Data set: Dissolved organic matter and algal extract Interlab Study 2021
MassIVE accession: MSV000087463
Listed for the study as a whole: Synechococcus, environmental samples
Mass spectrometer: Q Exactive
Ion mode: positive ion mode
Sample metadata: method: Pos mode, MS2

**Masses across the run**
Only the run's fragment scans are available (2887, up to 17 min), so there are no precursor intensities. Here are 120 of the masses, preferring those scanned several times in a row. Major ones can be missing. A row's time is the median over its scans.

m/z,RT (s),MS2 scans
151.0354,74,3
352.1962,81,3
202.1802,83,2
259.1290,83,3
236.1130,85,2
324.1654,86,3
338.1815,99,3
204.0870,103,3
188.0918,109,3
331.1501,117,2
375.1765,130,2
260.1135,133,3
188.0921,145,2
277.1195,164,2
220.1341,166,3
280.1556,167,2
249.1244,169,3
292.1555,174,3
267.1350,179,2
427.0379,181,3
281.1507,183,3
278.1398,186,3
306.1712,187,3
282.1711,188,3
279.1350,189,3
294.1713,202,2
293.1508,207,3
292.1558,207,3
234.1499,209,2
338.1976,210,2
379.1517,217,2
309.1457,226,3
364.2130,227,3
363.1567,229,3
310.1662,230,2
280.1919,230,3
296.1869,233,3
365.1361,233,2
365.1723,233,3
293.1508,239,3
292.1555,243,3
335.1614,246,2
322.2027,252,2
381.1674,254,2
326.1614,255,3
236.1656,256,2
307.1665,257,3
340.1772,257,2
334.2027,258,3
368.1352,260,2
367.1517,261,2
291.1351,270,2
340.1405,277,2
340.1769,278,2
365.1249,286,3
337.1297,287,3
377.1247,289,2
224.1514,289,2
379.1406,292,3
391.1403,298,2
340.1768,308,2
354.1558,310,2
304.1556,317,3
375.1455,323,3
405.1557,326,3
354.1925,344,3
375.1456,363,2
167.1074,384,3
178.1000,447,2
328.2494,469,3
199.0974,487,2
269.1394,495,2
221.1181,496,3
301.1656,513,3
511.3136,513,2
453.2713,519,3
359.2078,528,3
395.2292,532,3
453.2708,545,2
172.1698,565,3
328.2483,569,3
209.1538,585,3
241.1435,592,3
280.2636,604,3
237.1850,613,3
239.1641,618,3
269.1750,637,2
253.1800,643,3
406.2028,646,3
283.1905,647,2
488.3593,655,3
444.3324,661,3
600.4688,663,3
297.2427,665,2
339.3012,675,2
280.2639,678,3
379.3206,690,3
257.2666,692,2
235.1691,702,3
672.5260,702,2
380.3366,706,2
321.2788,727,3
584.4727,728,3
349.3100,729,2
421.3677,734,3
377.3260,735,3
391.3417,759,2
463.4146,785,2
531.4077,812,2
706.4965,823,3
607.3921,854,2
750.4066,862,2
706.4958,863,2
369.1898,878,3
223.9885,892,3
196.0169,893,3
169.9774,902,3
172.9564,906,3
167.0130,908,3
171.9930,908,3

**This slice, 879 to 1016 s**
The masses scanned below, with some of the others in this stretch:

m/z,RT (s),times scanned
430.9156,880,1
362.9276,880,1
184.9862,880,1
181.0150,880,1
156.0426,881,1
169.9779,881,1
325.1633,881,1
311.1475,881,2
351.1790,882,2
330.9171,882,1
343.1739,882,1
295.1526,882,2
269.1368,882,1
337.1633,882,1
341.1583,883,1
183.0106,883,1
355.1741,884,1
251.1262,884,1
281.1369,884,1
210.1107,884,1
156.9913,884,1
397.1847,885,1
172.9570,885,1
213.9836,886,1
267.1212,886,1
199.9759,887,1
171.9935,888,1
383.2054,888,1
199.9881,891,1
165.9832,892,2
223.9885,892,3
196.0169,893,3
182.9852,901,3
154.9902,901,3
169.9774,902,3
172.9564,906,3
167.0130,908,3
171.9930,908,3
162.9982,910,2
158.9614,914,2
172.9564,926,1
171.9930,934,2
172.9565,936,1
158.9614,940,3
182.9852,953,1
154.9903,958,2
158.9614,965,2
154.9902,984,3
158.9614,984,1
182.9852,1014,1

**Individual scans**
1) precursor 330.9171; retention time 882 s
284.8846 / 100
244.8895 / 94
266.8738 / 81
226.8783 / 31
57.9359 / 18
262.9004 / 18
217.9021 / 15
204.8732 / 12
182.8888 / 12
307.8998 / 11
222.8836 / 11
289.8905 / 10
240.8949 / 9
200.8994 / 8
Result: Likely inorganic or metal-containing ion.

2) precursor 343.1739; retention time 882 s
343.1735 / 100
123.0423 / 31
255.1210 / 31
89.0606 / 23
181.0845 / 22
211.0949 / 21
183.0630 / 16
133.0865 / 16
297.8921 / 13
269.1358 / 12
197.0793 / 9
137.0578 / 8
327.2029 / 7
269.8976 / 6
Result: Best ion formula, uncertain: C15H28NaO7+. Another ion of the same compound would help confirm this.
Peaks: 89.0606 C4H9O2+ | 123.0423 C5H8NaO2+ | 137.0578 C6H10NaO2+ | 181.0845 C8H14NaO3+ (loss of C7H14O4) | 183.0630 C7H12NaO4+ (loss of C8H16O3) | 197.0793 C8H14NaO4+ (loss of C7H14O3) | 211.0949 C9H16NaO4+ (loss of C6H12O3) | 269.1358 C12H22NaO5+ (loss of C3H6O2) | 343.1735 precursor

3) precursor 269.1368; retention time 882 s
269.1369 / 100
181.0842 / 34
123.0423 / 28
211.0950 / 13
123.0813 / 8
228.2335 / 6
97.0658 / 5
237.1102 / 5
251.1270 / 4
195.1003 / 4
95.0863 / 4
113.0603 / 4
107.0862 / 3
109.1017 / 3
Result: C12H22NaO5+; most likely C12H22O5 as [M+Na]+. No structure assigned. This scan alone may not settle the call.
Peaks: 95.0863 C7H11+ (loss of C5H11NaO5) | 97.0658 C6H9O+ (loss of C6H13NaO4) | 107.0862 C8H11+ | 109.1017 C8H13+ (loss of C4H9NaO5) | 113.0603 C6H9O2+ (loss of C6H13NaO3) | 123.0423 C5H8NaO2+ (loss of C7H14O3) | 181.0842 C8H14NaO3+ (loss of C4H8O2) | 237.1102 C11H18NaO4+ (loss of CH4O) | 251.1270 C12H20NaO4+ (loss of H2O) | 269.1369 precursor

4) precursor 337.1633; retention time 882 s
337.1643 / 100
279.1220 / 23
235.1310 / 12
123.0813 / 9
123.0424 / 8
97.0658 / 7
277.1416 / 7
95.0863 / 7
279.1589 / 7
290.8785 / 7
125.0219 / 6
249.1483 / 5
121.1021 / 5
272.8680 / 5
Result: Best ion formula, uncertain: C16H26NaO6+.
Peaks: 95.0863 C7H11+ | 97.0658 C6H9O+ | 123.0424 C5H8NaO2+ | 125.0219 C4H6NaO3+ | 235.1310 C12H20NaO3+ (loss of C4H6O3) | 277.1416 C14H22NaO4+ (loss of C2H4O2) | 337.1643 precursor

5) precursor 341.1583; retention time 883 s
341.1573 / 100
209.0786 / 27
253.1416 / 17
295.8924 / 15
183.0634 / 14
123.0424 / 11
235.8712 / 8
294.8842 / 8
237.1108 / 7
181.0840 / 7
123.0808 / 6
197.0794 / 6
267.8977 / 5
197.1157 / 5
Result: C15H26NaO7+; most likely C15H26O7 as [M+Na]+. No structure assigned.
Peaks: 123.0424 C5H8NaO2+ | 181.0840 C8H14NaO3+ (loss of C7H12O4) | 183.0634 C7H12NaO4+ (loss of C8H14O3) | 209.0786 C9H14NaO4+ (loss of C6H12O3) | 341.1573 precursor

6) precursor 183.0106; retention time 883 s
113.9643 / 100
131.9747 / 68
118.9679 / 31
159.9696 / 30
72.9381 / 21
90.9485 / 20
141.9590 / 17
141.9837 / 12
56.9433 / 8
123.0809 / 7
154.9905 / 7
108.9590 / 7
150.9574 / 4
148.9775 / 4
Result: Likely inorganic or metal-containing ion.

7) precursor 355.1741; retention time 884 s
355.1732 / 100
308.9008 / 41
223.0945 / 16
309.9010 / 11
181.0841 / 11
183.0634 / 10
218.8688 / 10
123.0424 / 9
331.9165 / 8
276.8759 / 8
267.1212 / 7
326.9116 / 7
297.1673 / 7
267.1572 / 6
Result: C16H28NaO7+; most likely C16H28O7 as [M+Na]+. No structure assigned.
Peaks: 123.0424 C5H8NaO2+ | 181.0841 C8H14NaO3+ (loss of C8H14O4) | 183.0634 C7H12NaO4+ (loss of C9H16O3) | 223.0945 C10H16NaO4+ (loss of C6H12O3) | 297.1673 C14H26NaO5+ (loss of C2H2O2) | 355.1732 precursor

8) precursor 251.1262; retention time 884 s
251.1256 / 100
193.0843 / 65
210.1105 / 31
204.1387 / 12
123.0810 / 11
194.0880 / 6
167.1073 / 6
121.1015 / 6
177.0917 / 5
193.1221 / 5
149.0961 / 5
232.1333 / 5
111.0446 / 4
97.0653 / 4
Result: Best ion formula, uncertain: C12H20NaO4+.
Peaks: 97.0653 C6H9O+ (loss of C6H11NaO3) | 111.0446 C6H7O2+ (loss of C6H13NaO2) | 167.1073 C10H15O2+ (loss of C2H5NaO2) | 177.0917 C11H13O2+ | 193.0843 C9H14NaO3+ (loss of C3H6O) | 251.1256 precursor

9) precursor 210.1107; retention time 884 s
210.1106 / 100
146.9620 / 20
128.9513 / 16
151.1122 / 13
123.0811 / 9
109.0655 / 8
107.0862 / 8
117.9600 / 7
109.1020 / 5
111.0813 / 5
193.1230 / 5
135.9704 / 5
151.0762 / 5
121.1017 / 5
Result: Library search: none. Formula: undetermined.

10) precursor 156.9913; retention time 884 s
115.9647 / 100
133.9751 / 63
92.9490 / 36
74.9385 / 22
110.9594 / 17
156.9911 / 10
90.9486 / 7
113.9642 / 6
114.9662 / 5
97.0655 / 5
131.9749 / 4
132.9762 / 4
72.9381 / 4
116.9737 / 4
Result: Likely inorganic or metal-containing ion.

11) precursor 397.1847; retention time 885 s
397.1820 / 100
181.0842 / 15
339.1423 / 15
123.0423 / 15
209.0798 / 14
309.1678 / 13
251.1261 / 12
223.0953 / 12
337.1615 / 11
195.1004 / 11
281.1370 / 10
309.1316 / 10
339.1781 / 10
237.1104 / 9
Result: C18H30NaO8+; most likely C18H30O8 as [M+Na]+. No structure assigned. This scan alone may not settle the call.
Peaks: 123.0423 C5H8NaO2+ | 181.0842 C8H14NaO3+ | 251.1261 C12H20NaO4+ (loss of C6H10O4) | 337.1615 C16H26NaO6+ (loss of C2H4O2) | 397.1820 precursor

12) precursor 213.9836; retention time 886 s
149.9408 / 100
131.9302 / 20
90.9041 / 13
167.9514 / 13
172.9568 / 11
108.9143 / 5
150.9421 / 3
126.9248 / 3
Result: Likely inorganic or metal-containing ion.

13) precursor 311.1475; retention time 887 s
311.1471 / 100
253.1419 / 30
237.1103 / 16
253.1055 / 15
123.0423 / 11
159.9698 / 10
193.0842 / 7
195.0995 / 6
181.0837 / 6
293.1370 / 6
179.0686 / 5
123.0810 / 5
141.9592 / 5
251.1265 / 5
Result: C14H24NaO6+; most likely C14H24O6 as [M+Na]+. No structure assigned.
Peaks: 123.0423 C5H8NaO2+ (loss of C9H16O4) | 179.0686 C8H12NaO3+ (loss of C6H12O3) | 181.0837 C8H14NaO3+ (loss of C6H10O3) | 193.0842 C9H14NaO3+ (loss of C5H10O3) | 195.0995 C9H16NaO3+ (loss of C5H8O3) | 251.1265 C12H20NaO4+ (loss of C2H4O2) | 293.1370 C14H22NaO5+ (loss of H2O) | 311.1471 precursor

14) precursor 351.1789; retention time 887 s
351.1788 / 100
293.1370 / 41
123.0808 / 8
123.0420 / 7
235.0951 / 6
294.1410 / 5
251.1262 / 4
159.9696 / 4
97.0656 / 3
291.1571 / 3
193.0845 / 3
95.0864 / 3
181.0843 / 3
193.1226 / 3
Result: C17H28NaO6+; most likely C17H28O6 as [M+Na]+. No structure assigned.
Peaks: 95.0864 C7H11+ | 97.0656 C6H9O+ | 123.0420 C5H8NaO2+ | 181.0843 C8H14NaO3+ (loss of C9H14O3) | 235.0951 C11H16NaO4+ (loss of C6H12O2) | 291.1571 C15H24NaO4+ (loss of C2H4O2) | 351.1788 precursor

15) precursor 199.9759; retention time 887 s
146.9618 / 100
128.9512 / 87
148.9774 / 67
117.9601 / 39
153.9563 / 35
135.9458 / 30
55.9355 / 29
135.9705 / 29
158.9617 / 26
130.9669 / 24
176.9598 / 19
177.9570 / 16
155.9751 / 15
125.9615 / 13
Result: Likely inorganic or metal-containing ion.

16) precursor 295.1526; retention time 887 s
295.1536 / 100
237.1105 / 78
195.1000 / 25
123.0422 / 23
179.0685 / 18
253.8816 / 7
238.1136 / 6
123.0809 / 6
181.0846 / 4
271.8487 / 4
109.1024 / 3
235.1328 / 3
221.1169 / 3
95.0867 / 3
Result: Best ion formula, uncertain: C14H24NaO5+.
Peaks: 109.1024 C8H13+ (loss of C6H11NaO5) | 123.0422 C5H8NaO2+ (loss of C9H16O3) | 179.0685 C8H12NaO3+ (loss of C6H12O2) | 195.1000 C9H16NaO3+ (loss of C5H8O2) | 295.1536 precursor

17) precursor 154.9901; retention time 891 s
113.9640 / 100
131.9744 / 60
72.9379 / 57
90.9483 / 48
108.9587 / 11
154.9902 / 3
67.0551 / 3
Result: Likely inorganic or metal-containing ion.

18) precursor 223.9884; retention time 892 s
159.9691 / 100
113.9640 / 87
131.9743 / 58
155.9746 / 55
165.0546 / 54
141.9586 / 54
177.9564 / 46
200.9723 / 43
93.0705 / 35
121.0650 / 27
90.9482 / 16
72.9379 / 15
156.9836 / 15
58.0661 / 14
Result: Likely inorganic or metal-containing ion.

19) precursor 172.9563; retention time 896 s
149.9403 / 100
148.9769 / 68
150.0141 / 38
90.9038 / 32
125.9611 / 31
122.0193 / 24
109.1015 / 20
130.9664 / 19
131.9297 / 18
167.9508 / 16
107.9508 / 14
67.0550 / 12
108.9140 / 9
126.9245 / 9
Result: Likely inorganic or metal-containing ion.

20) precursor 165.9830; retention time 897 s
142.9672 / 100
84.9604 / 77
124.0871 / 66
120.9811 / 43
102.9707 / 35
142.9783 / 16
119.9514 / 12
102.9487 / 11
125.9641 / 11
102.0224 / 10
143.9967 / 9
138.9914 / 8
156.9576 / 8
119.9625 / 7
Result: Likely inorganic or metal-containing ion.

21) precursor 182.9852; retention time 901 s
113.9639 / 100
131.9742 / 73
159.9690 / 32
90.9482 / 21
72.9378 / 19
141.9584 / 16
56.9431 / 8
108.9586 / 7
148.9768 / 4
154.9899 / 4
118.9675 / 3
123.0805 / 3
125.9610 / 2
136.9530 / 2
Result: Likely inorganic or metal-containing ion.

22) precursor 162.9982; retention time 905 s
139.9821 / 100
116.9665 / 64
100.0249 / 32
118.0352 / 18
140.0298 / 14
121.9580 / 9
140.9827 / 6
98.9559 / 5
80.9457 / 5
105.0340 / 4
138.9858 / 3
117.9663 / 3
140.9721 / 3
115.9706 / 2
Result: Likely inorganic or metal-containing ion.

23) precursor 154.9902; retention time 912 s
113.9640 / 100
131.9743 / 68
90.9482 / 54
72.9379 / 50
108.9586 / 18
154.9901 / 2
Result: Likely inorganic or metal-containing ion.

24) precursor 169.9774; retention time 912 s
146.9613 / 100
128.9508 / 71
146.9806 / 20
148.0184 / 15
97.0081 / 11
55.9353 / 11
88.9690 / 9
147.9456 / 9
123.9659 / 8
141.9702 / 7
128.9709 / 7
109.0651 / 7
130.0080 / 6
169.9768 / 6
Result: Likely inorganic or metal-containing ion.

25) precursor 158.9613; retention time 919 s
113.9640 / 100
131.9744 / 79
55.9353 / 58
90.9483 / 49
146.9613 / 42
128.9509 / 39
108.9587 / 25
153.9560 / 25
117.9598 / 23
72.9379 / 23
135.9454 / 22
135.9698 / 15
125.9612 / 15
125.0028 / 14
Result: Likely salt cluster ion.

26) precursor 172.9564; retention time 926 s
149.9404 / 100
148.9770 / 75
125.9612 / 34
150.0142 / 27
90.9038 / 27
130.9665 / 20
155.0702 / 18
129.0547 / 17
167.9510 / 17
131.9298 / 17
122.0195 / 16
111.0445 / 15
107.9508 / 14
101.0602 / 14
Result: Likely inorganic or metal-containing ion.

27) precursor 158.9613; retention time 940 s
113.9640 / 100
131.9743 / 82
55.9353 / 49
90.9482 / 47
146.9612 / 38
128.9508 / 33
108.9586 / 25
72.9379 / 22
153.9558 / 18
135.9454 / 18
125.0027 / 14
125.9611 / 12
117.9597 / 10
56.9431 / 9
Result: Likely salt cluster ion.

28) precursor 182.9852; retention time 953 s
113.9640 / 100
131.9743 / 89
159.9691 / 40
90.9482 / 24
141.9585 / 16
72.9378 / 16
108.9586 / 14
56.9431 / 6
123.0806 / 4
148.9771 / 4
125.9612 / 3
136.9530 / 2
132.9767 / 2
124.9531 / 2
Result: Likely inorganic or metal-containing ion.

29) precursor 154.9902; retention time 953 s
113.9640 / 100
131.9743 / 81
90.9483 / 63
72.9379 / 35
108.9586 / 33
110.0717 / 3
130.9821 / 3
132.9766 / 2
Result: Likely inorganic or metal-containing ion.

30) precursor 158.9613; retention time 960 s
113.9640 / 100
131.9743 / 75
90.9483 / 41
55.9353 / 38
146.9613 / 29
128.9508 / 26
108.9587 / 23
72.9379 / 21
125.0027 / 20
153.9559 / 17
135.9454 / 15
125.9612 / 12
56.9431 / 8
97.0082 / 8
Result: Likely salt cluster ion.

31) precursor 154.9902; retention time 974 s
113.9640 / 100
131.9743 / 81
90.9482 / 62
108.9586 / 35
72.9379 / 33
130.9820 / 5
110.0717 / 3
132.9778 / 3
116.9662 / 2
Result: Likely inorganic or metal-containing ion.

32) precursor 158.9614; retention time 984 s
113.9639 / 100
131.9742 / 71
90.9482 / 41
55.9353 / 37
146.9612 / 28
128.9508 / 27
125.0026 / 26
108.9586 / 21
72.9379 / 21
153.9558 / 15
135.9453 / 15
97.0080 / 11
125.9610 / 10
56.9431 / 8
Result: Likely salt cluster ion.

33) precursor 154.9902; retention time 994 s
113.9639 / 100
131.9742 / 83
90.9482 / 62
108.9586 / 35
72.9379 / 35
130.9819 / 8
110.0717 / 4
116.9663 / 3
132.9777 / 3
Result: Likely inorganic or metal-containing ion.

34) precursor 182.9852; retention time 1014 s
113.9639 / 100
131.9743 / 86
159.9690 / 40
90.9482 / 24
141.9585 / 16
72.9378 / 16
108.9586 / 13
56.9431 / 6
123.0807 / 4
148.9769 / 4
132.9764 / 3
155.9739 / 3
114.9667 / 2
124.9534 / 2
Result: Likely inorganic or metal-containing ion.

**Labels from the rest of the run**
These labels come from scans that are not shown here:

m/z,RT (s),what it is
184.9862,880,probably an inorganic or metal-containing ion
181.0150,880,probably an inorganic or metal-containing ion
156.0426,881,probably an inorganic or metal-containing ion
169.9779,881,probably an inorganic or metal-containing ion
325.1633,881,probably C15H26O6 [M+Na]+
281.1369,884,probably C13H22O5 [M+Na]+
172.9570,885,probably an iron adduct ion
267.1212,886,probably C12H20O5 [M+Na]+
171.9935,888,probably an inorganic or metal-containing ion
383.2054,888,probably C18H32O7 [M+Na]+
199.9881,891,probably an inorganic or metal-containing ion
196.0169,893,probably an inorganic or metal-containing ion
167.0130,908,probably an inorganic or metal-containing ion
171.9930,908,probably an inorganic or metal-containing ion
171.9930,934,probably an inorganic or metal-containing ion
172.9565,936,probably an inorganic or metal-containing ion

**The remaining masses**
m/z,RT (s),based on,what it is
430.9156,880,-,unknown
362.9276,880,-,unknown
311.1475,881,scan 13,probably C14H24O6 [M+Na]+
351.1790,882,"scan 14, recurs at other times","probably C17H28O6 [M+Na]+ (perhaps background, or a peak's tail)"
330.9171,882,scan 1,probably an inorganic or metal-containing ion
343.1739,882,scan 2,tentatively C15H28NaO7+
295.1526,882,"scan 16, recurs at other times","tentatively C14H24NaO5+ (perhaps background, or a peak's tail)"
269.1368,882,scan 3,probably C12H22O5 [M+Na]+
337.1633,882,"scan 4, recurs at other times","tentatively C16H26NaO6+ (perhaps background, or a peak's tail)"
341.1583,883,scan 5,probably C15H26O7 [M+Na]+
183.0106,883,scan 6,probably an inorganic or metal-containing ion
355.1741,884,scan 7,probably C16H28O7 [M+Na]+
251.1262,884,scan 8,tentatively C12H20NaO4+
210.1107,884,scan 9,unknown
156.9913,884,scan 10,probably an inorganic or metal-containing ion
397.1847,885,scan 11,probably C18H30O8 [M+Na]+
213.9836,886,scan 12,probably an inorganic or metal-containing ion
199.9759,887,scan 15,probably an inorganic or metal-containing ion
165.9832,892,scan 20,probably an inorganic or metal-containing ion
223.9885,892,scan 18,probably an inorganic or metal-containing ion
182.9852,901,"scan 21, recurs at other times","probably an inorganic or metal-containing ion (perhaps background, or a peak's tail)"
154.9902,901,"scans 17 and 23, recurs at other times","probably an inorganic or metal-containing ion (perhaps background, or a peak's tail)"
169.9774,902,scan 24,probably an inorganic or metal-containing ion
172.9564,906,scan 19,probably an inorganic or metal-containing ion
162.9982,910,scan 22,probably an inorganic or metal-containing ion
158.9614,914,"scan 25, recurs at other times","probably a salt cluster ion (perhaps background, or a peak's tail)"
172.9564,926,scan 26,probably an inorganic or metal-containing ion
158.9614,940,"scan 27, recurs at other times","probably a salt cluster ion (perhaps background, or a peak's tail)"
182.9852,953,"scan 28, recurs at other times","probably an inorganic or metal-containing ion (perhaps background, or a peak's tail)"
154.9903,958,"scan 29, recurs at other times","probably an inorganic or metal-containing ion (perhaps background, or a peak's tail)"
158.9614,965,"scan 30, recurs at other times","probably a salt cluster ion (perhaps background, or a peak's tail)"
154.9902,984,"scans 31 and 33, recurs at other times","probably an inorganic or metal-containing ion (perhaps background, or a peak's tail)"
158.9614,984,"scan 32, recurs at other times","probably a salt cluster ion (perhaps background, or a peak's tail)"
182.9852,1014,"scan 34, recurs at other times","probably an inorganic or metal-containing ion (perhaps background, or a peak's tail)"